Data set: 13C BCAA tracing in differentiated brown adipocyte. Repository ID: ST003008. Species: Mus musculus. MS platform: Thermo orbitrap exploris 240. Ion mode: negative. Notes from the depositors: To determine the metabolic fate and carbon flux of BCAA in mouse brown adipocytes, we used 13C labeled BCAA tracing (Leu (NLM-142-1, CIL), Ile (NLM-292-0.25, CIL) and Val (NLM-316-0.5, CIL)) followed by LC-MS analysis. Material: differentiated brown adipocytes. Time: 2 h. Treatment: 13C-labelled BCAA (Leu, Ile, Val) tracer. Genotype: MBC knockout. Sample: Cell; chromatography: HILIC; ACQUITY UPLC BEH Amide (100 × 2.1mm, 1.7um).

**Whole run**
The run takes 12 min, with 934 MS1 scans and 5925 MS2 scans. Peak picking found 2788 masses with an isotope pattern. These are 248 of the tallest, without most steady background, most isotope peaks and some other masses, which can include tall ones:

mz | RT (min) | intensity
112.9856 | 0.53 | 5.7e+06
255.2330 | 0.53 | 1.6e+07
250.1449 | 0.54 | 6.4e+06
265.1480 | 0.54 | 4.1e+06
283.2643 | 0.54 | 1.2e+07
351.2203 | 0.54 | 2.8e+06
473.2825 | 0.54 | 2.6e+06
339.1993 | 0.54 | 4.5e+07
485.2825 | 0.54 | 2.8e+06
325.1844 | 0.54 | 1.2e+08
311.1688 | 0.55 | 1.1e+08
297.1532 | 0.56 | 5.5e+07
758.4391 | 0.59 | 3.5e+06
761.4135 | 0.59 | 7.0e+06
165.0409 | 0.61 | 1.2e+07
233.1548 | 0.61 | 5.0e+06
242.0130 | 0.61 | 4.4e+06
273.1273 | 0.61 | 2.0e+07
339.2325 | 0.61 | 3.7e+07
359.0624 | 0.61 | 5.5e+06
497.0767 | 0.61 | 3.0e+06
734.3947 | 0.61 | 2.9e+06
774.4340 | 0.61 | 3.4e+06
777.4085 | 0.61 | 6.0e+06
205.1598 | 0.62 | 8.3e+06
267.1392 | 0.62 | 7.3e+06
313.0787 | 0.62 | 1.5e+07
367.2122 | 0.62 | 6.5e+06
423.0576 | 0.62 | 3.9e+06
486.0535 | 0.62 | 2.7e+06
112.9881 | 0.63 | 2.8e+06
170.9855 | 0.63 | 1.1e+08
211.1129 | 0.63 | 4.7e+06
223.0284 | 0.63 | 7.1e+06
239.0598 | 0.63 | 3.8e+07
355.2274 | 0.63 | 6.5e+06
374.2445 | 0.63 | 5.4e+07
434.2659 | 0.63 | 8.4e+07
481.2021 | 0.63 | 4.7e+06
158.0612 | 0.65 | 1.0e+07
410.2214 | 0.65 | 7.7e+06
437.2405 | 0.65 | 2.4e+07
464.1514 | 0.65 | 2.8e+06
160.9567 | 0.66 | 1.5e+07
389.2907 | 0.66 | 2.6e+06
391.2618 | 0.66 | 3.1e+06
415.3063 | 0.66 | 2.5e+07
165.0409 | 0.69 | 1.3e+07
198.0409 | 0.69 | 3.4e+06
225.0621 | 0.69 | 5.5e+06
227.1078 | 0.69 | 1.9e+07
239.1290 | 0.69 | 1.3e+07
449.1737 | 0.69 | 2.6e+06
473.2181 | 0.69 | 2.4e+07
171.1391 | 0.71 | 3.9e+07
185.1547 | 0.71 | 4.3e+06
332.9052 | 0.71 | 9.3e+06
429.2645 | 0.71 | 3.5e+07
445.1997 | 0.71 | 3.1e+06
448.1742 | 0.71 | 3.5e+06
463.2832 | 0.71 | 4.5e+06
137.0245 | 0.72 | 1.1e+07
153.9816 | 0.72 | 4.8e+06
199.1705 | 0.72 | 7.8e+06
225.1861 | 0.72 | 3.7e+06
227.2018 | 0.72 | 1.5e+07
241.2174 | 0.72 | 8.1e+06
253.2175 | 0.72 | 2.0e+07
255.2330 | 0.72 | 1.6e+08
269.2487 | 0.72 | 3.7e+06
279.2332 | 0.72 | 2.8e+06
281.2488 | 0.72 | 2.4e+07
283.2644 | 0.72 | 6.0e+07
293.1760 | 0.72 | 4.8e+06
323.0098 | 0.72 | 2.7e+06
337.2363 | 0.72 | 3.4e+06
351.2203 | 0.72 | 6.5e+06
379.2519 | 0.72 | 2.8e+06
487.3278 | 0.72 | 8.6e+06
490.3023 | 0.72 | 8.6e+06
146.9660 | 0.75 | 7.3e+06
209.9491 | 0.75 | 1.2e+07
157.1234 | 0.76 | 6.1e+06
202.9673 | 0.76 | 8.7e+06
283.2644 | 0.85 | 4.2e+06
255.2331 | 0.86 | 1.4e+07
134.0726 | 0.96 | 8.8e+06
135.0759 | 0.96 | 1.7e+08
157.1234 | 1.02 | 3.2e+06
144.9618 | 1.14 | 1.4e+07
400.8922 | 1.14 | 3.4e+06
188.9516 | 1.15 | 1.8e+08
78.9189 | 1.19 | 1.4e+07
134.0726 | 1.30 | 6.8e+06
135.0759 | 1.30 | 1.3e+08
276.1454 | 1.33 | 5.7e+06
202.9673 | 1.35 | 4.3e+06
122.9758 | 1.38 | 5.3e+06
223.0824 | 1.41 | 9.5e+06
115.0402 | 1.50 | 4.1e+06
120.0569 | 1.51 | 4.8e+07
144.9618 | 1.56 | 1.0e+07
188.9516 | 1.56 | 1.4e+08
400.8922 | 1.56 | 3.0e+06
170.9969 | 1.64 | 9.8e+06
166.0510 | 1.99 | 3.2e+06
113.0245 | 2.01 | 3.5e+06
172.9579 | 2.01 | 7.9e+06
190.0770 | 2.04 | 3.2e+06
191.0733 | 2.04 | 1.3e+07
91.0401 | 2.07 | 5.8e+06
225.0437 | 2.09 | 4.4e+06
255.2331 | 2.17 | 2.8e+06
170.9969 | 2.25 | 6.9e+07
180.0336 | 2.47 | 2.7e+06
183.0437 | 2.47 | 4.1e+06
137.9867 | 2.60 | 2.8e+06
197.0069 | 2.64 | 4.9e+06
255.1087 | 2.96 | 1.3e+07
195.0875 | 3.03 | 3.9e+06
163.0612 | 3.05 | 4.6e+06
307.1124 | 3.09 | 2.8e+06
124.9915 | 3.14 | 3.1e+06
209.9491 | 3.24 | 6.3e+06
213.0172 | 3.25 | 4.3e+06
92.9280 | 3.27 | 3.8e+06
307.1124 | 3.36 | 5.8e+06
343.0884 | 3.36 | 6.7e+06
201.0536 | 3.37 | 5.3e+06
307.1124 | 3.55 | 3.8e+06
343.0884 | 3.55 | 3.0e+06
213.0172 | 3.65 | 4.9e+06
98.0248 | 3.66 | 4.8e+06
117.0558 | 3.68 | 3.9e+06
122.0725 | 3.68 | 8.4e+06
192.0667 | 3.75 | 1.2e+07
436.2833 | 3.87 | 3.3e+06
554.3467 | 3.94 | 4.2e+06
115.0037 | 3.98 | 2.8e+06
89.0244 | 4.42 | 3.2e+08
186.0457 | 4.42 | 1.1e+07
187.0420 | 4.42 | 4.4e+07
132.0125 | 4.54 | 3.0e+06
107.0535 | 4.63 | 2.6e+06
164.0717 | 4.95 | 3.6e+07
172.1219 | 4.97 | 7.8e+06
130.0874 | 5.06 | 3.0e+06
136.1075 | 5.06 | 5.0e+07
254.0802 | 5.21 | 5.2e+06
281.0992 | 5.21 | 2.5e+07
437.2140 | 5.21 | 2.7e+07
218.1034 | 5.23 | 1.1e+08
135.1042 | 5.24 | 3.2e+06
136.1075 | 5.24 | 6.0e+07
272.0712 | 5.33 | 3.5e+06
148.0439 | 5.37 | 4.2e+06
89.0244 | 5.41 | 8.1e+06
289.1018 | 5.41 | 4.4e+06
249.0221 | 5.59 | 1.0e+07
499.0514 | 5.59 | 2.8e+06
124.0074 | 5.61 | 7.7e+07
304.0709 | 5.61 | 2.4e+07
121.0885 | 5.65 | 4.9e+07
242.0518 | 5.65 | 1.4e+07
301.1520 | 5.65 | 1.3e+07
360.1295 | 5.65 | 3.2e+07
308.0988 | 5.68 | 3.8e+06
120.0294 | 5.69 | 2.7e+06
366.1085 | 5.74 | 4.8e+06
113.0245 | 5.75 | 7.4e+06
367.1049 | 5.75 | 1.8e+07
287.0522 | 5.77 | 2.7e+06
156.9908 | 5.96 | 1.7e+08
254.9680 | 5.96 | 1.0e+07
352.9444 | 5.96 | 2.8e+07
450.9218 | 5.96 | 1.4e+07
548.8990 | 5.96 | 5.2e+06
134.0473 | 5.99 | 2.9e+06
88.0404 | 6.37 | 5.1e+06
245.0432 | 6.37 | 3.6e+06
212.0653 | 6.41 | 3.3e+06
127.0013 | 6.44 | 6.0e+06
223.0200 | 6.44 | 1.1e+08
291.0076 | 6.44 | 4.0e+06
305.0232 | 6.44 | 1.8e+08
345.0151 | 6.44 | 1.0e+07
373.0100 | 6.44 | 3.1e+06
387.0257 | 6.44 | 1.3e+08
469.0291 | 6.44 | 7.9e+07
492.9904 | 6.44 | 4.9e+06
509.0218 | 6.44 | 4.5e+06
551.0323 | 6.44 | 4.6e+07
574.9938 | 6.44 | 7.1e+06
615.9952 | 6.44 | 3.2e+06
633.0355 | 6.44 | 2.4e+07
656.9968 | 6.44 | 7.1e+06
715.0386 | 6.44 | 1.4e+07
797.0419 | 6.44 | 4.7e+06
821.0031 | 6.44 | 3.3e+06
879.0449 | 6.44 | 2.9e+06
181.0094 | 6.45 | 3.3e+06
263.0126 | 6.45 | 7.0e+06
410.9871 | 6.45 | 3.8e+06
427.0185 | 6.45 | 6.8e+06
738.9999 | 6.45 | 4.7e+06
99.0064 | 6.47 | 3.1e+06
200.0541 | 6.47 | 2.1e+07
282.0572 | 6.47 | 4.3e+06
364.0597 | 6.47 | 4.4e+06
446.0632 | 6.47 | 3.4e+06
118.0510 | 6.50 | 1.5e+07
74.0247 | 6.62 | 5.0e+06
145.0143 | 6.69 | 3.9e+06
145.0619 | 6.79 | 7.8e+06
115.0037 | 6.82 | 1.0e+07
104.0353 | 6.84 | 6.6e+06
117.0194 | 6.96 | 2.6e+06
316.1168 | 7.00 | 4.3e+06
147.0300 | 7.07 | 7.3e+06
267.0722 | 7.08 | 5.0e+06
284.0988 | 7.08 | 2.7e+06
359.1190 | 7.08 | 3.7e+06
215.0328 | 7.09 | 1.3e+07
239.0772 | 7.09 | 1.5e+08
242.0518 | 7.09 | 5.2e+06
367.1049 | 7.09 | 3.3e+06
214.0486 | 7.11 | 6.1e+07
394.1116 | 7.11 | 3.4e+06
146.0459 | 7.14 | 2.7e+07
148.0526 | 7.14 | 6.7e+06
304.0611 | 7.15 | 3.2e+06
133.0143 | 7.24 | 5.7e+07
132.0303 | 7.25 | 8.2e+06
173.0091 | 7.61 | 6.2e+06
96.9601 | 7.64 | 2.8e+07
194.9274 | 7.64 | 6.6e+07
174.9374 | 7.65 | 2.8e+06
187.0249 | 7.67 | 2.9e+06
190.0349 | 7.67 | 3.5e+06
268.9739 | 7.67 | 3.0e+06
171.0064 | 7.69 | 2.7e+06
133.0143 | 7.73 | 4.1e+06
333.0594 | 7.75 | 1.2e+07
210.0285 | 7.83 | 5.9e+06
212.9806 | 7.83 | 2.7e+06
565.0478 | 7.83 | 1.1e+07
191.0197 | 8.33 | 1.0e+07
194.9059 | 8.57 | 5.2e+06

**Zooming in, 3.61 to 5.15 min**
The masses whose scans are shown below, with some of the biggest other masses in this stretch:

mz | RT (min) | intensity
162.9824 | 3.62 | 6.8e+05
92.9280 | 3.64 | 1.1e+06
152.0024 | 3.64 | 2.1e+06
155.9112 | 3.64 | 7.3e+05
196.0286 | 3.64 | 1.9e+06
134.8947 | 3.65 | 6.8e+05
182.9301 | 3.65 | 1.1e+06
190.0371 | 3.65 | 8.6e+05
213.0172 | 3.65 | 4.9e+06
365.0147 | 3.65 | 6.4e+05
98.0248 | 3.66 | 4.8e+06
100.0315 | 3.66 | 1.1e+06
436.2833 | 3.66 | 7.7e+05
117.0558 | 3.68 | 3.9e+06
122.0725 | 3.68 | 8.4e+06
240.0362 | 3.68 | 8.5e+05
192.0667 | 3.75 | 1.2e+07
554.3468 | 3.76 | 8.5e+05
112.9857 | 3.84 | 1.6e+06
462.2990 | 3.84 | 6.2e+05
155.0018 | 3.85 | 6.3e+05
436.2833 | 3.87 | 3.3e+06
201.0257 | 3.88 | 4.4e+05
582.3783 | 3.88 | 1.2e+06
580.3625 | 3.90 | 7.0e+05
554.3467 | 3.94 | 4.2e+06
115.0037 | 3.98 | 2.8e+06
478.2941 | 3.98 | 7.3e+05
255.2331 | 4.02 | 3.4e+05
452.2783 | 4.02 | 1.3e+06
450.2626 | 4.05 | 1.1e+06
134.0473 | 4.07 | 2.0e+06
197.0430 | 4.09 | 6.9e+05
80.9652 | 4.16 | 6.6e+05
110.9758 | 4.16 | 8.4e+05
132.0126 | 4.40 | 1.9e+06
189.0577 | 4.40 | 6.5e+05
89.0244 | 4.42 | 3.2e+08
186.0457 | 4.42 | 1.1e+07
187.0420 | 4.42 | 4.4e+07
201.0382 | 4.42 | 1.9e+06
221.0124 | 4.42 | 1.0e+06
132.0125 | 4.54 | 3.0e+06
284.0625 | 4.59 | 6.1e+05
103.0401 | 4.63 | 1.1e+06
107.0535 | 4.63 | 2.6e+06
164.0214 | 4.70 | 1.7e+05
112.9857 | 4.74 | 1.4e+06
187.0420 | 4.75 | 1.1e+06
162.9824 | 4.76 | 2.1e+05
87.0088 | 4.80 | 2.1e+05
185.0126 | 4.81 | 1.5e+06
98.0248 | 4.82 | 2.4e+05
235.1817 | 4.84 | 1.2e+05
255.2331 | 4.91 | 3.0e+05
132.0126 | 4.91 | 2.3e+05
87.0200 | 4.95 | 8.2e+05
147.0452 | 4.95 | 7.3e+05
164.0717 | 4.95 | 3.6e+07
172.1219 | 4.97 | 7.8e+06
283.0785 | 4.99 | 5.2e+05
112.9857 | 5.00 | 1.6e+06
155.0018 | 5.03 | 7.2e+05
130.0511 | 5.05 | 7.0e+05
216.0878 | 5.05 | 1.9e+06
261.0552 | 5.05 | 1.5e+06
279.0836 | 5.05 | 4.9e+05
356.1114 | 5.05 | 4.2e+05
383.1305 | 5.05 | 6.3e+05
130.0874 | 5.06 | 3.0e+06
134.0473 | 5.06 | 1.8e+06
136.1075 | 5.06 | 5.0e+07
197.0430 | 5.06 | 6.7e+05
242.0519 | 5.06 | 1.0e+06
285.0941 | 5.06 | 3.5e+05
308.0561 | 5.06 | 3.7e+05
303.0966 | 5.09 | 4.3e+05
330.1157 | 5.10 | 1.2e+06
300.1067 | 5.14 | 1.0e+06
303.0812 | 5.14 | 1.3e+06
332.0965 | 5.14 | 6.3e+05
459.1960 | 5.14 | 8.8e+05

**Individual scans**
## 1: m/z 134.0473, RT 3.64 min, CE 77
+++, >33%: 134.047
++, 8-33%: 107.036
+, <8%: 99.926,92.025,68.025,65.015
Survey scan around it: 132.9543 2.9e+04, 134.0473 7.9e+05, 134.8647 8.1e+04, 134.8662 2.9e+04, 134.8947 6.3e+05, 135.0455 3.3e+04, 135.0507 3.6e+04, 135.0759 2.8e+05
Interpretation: [M-H]- of C5H5N5, probably Adenine, Nc1nc[nH]c2ncnc1-2.
Structure candidates for C5H5N5 [M-H]-, most likely first: Adenine, Nc1nc[nH]c2ncnc1-2: 75%; something else: 25%
Annotated peaks: 65.015 = C3HN2- loss of C2H3N3; 92.025 = C4H2N3- loss of CH2N2; 107.036 = C4H3N4- loss of HCN; 134.047 = C5H4N5- precursor

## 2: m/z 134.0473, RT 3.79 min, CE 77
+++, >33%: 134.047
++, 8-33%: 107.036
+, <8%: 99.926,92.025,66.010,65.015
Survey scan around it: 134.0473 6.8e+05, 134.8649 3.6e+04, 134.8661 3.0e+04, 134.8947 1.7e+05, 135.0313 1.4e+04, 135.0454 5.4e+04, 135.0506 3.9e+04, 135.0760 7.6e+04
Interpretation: [M-H]- of C5H5N5, probably Adenine, Nc1nc[nH]c2ncnc1-2.
Structure candidates for C5H5N5 [M-H]-, most likely first: Adenine, Nc1nc[nH]c2ncnc1-2: 75%; something else: 25%
Annotated peaks: 65.015 = C3HN2- loss of C2H3N3; 92.025 = C4H2N3- loss of CH2N2; 107.036 = C4H3N4- loss of HCN; 134.047 = C5H4N5- precursor

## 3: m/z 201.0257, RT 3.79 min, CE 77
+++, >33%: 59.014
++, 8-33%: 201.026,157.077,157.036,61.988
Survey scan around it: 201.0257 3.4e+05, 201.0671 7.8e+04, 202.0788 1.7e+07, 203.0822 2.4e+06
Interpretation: No formula scored well. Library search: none.

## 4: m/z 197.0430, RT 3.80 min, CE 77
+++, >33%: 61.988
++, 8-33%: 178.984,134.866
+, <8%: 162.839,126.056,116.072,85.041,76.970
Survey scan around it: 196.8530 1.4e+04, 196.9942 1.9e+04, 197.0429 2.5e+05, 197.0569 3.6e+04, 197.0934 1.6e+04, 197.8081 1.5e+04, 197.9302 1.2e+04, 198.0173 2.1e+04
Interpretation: Comes out with scan 1, and the two masses fit one molecule, C5H5N5, as [M-H]- there and [M+NO3]- here. Without that clue: Small ions: 85.041 C3H5N2O-. No formula scored well. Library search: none.

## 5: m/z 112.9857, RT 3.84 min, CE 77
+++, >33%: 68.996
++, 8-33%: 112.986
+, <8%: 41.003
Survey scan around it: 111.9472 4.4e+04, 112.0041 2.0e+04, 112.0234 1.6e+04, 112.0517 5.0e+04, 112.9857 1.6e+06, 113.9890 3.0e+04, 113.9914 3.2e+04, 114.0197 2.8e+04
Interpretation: [M-H]- of C2HF3O2, probably Trifluoroacetic acid, O=C(O)C(F)(F)F. Class: Carboxylic acids and derivatives.
Structure candidates for C2HF3O2 [M-H]-, most likely first: Trifluoroacetic acid, O=C(O)C(F)(F)F: 82%; something else: 18%
Annotated peaks: 68.996 = CF3- loss of CO2; 112.986 = C2F3O2- precursor

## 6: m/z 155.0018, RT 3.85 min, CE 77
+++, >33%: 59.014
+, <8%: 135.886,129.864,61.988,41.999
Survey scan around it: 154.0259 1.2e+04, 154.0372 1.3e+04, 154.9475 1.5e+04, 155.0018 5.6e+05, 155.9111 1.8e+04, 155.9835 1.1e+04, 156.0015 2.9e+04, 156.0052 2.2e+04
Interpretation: Best ion formula, uncertain: C3H7O5S-. This scan alone may not settle the call.
Annotated peaks: 59.014 = C2H3O2- loss of CH4O3S

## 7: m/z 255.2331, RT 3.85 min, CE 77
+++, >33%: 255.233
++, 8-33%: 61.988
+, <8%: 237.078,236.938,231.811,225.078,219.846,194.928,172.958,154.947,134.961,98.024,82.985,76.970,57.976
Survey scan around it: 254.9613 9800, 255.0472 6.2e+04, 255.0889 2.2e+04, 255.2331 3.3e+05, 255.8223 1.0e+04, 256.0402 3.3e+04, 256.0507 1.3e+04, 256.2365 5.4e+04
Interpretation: Best ion formula, uncertain: C16H31O2-. May be an in-source fragment.

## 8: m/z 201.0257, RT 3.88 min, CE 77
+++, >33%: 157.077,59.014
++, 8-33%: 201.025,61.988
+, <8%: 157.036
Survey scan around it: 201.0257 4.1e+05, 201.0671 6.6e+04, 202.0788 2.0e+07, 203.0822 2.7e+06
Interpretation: No formula scored well. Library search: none.

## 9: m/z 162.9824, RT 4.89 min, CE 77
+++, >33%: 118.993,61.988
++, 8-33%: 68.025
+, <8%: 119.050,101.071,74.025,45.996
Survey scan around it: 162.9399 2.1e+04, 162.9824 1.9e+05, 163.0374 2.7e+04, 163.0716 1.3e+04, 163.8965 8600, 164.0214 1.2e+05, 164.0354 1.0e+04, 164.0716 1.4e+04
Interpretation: Best ion formula, uncertain: C3F5O2-. This scan alone may not settle the call.
Annotated peaks: 118.993 = C2F5- loss of CO2

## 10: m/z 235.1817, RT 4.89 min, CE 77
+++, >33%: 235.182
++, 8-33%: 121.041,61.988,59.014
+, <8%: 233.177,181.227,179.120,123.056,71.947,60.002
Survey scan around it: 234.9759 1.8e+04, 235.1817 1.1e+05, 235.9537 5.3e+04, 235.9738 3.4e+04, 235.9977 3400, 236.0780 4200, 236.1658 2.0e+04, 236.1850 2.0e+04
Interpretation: Losses from the precursor: C4H8 to 179.120. Small ions: 123.056 C6H7N2O-. No formula scored well. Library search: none.

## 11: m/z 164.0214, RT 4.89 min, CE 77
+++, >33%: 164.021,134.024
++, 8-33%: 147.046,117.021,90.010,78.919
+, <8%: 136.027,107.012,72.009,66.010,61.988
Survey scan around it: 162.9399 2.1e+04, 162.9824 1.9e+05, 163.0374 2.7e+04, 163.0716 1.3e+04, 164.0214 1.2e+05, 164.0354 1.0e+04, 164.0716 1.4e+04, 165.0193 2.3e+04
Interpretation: The ion is C5H2N5O2-.

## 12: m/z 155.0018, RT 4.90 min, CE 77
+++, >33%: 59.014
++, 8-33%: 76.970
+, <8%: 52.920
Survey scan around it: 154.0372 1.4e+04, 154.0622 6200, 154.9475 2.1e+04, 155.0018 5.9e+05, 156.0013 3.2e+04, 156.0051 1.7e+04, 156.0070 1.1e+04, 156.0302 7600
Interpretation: Best ion formula, uncertain: C3H7O5S-.
Annotated peaks: 59.014 = C2H3O2- loss of CH4O3S; 76.970 = CHO2S- loss of C2H6O3

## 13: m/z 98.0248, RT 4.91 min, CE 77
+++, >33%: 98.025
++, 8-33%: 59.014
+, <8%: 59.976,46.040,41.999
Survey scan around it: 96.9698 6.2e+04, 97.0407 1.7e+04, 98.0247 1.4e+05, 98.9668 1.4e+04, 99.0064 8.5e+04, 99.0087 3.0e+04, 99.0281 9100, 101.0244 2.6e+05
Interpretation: Ion C4H4NO2-, likely [M-H]- of C4H5NO2; structure open.
Structure candidates for C4H5NO2 [M-H]-, most likely first: Succinimide, O=C1CCC(=O)N1: 32%; something else: 68%
Annotated peaks: 41.999 = CNO- loss of C3H4O; 59.014 = C2H3O2- loss of C2HN; 98.025 = C4H4NO2- precursor

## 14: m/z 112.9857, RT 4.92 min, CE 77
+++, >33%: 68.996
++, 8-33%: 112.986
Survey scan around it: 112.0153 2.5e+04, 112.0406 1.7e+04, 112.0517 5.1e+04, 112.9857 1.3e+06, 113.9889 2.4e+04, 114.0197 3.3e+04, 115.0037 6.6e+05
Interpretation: [M-H]- of C2HF3O2, probably Trifluoroacetic acid, O=C(O)C(F)(F)F. Class: Carboxylic acids and derivatives.
Structure candidates for C2HF3O2 [M-H]-, most likely first: Trifluoroacetic acid, O=C(O)C(F)(F)F: 82%; something else: 18%
Annotated peaks: 68.996 = CF3- loss of CO2; 112.986 = C2F3O2- precursor

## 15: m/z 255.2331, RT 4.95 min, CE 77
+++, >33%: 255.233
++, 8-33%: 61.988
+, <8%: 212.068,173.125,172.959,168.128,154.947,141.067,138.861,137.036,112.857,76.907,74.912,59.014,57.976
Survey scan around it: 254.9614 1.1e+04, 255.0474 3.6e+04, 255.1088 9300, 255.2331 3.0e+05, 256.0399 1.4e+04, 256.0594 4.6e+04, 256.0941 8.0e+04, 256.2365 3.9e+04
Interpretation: Best ion formula, uncertain: C16H31O2-.

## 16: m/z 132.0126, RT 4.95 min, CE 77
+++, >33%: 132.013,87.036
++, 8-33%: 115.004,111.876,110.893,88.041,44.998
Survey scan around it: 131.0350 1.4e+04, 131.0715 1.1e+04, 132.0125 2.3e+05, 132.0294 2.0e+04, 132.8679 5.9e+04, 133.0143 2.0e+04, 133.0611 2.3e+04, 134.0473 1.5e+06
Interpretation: The ion is C4H6NO2S-. This scan alone may not settle the call.

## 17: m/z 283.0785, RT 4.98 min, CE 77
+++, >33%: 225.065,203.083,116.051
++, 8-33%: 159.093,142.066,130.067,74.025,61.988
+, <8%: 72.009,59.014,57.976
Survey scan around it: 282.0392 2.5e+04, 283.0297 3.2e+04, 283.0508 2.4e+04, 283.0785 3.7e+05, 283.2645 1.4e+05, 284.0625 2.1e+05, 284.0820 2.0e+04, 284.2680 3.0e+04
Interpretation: Small ions: 74.025 C2H4NO2-, 72.009 C2H2NO2-, 59.014 C2H3O2-. No formula scored well. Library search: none.

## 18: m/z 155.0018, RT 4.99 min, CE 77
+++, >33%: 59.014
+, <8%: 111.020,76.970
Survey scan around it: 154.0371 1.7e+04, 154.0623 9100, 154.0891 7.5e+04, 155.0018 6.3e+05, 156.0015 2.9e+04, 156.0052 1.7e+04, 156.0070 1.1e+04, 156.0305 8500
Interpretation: Best ion formula, uncertain: C3H7O5S-. This scan alone may not settle the call.
Annotated peaks: 59.014 = C2H3O2- loss of CH4O3S; 76.970 = CHO2S- loss of C2H6O3

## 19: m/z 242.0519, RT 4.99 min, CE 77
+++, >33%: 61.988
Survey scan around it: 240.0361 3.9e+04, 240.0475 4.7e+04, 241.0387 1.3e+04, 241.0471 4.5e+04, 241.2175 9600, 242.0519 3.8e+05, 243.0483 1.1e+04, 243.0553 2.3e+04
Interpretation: Best ion formula, uncertain: C6H12NO9-.

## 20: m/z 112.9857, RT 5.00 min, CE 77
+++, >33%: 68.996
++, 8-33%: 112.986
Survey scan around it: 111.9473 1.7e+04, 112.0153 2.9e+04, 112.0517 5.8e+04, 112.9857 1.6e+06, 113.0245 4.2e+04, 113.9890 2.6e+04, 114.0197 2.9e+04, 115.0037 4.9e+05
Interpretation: [M-H]- of C2HF3O2, probably Trifluoroacetic acid, O=C(O)C(F)(F)F. Class: Carboxylic acids and derivatives.
Structure candidates for C2HF3O2 [M-H]-, most likely first: Trifluoroacetic acid, O=C(O)C(F)(F)F: 76%; something else: 24%
Annotated peaks: 68.996 = CF3- loss of CO2; 112.986 = C2F3O2- precursor

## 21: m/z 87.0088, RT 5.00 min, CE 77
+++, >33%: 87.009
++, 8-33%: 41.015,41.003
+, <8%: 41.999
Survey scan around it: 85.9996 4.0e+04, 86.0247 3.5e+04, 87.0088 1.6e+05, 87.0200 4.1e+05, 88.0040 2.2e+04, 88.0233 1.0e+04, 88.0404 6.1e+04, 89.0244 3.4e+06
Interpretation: The ion is C3H3O3-. The spectrum may be mixed.

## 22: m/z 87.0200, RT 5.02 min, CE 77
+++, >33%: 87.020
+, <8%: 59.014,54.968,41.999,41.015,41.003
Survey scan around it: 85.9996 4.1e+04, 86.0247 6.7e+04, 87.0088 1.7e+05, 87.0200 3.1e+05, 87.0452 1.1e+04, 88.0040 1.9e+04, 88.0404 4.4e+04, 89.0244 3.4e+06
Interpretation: The ion is C2H3N2O2-.

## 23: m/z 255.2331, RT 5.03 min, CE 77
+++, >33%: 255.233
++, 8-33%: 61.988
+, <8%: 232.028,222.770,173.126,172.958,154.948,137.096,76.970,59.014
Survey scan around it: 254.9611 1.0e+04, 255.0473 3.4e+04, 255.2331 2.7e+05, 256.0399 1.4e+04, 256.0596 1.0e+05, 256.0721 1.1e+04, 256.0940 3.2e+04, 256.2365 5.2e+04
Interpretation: The ion is C16H31O2-.

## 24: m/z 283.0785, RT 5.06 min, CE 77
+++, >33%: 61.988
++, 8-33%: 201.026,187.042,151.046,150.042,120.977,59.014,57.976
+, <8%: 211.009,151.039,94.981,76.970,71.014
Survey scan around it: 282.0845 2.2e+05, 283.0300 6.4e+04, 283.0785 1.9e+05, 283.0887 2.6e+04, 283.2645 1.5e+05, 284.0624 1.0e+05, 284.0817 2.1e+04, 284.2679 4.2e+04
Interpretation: Small ions: 71.014 C3H3O2-, 59.014 C2H3O2-. Formula candidates: C8H15N2O9-, score 0.25. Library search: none. The spectrum may be mixed.

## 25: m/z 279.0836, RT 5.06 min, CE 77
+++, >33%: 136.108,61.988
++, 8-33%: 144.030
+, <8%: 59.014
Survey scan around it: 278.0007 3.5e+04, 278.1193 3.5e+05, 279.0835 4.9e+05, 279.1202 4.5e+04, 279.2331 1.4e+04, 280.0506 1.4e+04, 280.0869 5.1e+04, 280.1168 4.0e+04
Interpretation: Best ion formula, uncertain: C9H15N2O8-.
Annotated peaks: 59.014 = C2H3O2-; 144.030 = C5H6NO4- loss of C4H9NO4

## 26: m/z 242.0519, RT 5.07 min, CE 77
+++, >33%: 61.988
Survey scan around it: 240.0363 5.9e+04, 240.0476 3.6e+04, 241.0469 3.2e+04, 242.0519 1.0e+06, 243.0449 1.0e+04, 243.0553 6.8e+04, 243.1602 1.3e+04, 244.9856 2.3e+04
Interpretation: Best ion formula, uncertain: C6H12NO9-.

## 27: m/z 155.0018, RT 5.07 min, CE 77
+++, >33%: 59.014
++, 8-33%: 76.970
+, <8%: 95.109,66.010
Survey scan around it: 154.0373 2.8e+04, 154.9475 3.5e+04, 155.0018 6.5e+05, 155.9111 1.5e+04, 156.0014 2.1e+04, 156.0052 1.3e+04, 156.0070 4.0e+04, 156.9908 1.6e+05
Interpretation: Best ion formula, uncertain: C3H7O5S-. This scan alone may not settle the call.
Annotated peaks: 59.014 = C2H3O2- loss of CH4O3S; 76.970 = CHO2S- loss of C2H6O3

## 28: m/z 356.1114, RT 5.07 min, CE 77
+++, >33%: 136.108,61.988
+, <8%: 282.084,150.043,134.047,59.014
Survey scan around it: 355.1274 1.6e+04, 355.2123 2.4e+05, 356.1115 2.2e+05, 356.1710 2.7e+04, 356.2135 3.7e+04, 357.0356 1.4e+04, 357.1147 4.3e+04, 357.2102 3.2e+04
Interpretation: Small ions: 59.014 C2H3O2-. No formula scored well. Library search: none.

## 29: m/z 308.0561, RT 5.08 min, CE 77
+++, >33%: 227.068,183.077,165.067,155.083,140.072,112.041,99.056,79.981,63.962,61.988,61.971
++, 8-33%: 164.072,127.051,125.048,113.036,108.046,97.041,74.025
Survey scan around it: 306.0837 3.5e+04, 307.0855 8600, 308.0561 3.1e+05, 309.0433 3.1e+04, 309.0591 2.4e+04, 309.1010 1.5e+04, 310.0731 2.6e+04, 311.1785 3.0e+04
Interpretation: Formula candidates: C9H14N3O7S-, score 0.73. Under C9H14N3O7S-: peaks explained: 227.068 C9H11N2O5-, 183.077 C8H11N2O3-, 165.067 C8H9N2O2-, 164.072 C9H10NO2-, 155.083 C7H11N2O2-, 140.072 C7H10NO2-, 127.051 C5H7N2O2-, 113.036 C4H5N2O2-, 112.041 C5H6NO2-, 108.046 C6H6NO-, 99.056 C4H7N2O-, 97.041 C4H5N2O-, 74.025 C2H4NO2-. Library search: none.

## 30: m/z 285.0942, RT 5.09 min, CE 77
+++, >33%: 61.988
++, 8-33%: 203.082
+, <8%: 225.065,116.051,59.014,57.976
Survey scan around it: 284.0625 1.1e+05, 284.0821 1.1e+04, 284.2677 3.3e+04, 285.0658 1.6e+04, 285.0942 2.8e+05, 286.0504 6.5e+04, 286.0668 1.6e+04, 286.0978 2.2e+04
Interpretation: Small ions: 59.014 C2H3O2-. Formula candidates: C8H17N2O9-, score 0.74. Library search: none.

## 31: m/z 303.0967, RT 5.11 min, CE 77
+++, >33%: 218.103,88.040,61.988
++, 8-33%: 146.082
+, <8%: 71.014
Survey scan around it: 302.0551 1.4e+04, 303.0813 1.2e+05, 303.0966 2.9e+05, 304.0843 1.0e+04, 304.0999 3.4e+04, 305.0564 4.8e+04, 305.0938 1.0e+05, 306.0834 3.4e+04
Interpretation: Small ions: 146.082 C6H12NO3-, 88.040 C3H6NO2-, 71.014 C3H3O2-. No formula scored well. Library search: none.

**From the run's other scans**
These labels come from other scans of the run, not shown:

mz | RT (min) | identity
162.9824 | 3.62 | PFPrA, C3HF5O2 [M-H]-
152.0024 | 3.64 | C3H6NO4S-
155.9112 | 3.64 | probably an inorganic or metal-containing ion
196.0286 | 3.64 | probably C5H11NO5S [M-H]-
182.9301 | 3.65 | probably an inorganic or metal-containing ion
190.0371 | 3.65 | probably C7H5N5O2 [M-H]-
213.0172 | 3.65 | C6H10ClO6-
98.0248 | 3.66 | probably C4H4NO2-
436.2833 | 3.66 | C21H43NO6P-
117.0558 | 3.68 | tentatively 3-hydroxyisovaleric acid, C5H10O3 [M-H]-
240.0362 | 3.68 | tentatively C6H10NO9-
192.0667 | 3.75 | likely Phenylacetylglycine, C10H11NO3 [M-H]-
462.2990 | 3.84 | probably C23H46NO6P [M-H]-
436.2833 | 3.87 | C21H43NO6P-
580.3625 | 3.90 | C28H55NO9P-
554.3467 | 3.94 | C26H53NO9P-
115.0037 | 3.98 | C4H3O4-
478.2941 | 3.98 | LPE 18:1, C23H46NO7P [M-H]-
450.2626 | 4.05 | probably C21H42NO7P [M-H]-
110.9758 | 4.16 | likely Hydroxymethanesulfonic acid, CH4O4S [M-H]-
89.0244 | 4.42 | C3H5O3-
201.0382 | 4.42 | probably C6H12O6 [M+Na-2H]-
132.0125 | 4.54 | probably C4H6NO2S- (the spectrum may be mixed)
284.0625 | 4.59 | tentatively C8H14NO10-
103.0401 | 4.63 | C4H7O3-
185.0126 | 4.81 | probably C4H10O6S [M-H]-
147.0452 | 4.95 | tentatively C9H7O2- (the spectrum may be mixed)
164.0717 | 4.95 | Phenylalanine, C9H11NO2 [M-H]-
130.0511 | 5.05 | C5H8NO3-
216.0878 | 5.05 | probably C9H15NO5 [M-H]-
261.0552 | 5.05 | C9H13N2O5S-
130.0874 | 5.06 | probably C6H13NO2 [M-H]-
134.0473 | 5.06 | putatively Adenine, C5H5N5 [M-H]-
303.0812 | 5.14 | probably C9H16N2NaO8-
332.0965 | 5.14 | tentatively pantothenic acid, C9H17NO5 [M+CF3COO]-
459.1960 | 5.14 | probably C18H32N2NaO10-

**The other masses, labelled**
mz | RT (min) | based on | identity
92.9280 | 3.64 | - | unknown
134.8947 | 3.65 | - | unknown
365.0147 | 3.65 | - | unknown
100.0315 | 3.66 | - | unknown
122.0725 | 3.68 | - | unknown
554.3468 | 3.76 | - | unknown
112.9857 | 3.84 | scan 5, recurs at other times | likely Trifluoroacetic acid, C2HF3O2 [M-H]-, usually a lab contaminant (perhaps background, or a peak's tail)
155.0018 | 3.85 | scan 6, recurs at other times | tentatively C3H7O5S- (perhaps background, or a peak's tail)
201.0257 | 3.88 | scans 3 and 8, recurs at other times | unknown (perhaps background, or a peak's tail)
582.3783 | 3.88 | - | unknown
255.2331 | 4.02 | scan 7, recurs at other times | tentatively C16H31O2- (perhaps background, or a peak's tail)
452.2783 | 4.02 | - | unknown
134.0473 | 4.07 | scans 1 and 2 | likely Adenine, C5H5N5 [M-H]-
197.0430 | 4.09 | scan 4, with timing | probably [M+NO3]- of the molecule that gives 134.0473 (likely Adenine)
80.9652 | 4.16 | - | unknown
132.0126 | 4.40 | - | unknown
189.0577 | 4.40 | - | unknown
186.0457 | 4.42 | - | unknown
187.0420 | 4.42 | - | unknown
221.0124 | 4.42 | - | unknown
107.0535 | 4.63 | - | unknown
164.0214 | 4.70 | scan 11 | probably C5H2N5O2-
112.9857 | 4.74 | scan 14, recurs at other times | likely Trifluoroacetic acid, C2HF3O2 [M-H]-, usually a lab contaminant (perhaps background, or a peak's tail)
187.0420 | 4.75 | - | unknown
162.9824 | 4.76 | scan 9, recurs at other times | tentatively C3F5O2- (perhaps background, or a peak's tail)
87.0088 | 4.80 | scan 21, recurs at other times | probably C3H3O3- (the spectrum may be mixed) (perhaps background, or a peak's tail)
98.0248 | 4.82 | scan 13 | probably C4H5NO2 [M-H]-
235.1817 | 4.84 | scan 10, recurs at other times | unknown (perhaps background, or a peak's tail)
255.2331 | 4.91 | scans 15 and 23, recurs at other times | tentatively C16H31O2- (perhaps background, or a peak's tail)
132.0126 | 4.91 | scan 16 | probably C4H6NO2S-
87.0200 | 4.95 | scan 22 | probably C2H3N2O2-
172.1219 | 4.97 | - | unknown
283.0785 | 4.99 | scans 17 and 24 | unknown
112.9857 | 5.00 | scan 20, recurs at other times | likely Trifluoroacetic acid, C2HF3O2 [M-H]-, usually a lab contaminant (perhaps background, or a peak's tail)
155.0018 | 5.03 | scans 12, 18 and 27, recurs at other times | tentatively C3H7O5S- (perhaps background, or a peak's tail)
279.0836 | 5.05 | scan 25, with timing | probably [M+NO3]- of the molecule that gives 216.0878 (C9H15NO5)
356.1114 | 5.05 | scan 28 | unknown
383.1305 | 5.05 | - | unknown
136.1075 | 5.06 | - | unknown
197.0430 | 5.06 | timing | probably [M+NO3]- of the molecule that gives 134.0473 (putatively Adenine)
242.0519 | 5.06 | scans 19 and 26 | tentatively C6H12NO9-
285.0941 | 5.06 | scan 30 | unknown
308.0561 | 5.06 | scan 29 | unknown
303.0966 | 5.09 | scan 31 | unknown
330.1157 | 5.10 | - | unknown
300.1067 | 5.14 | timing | probably [M-H+CH3COONa]- of the molecule that gives 332.0965 (tentatively pantothenic acid)

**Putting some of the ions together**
- At 4.07 min, 2 masses probably come from one molecule, likely Adenine (C5H5N5): 134.0473 [M-H]- and 197.0430 [M+NO3]-.
- At 5.05 min, 2 masses probably come from one molecule, C9H15NO5: 216.0878 [M-H]- and 279.0836 [M+NO3]-.
- At 5.06 min, 2 masses probably come from one molecule, putatively Adenine (C5H5N5): 134.0473 [M-H]- and 197.0430 [M+NO3]-.
- At 5.14 min, 2 masses probably come from one molecule, tentatively pantothenic acid (C9H17NO5): 332.0965 [M+CF3COO]- and 300.1067 [M-H+CH3COONa]-.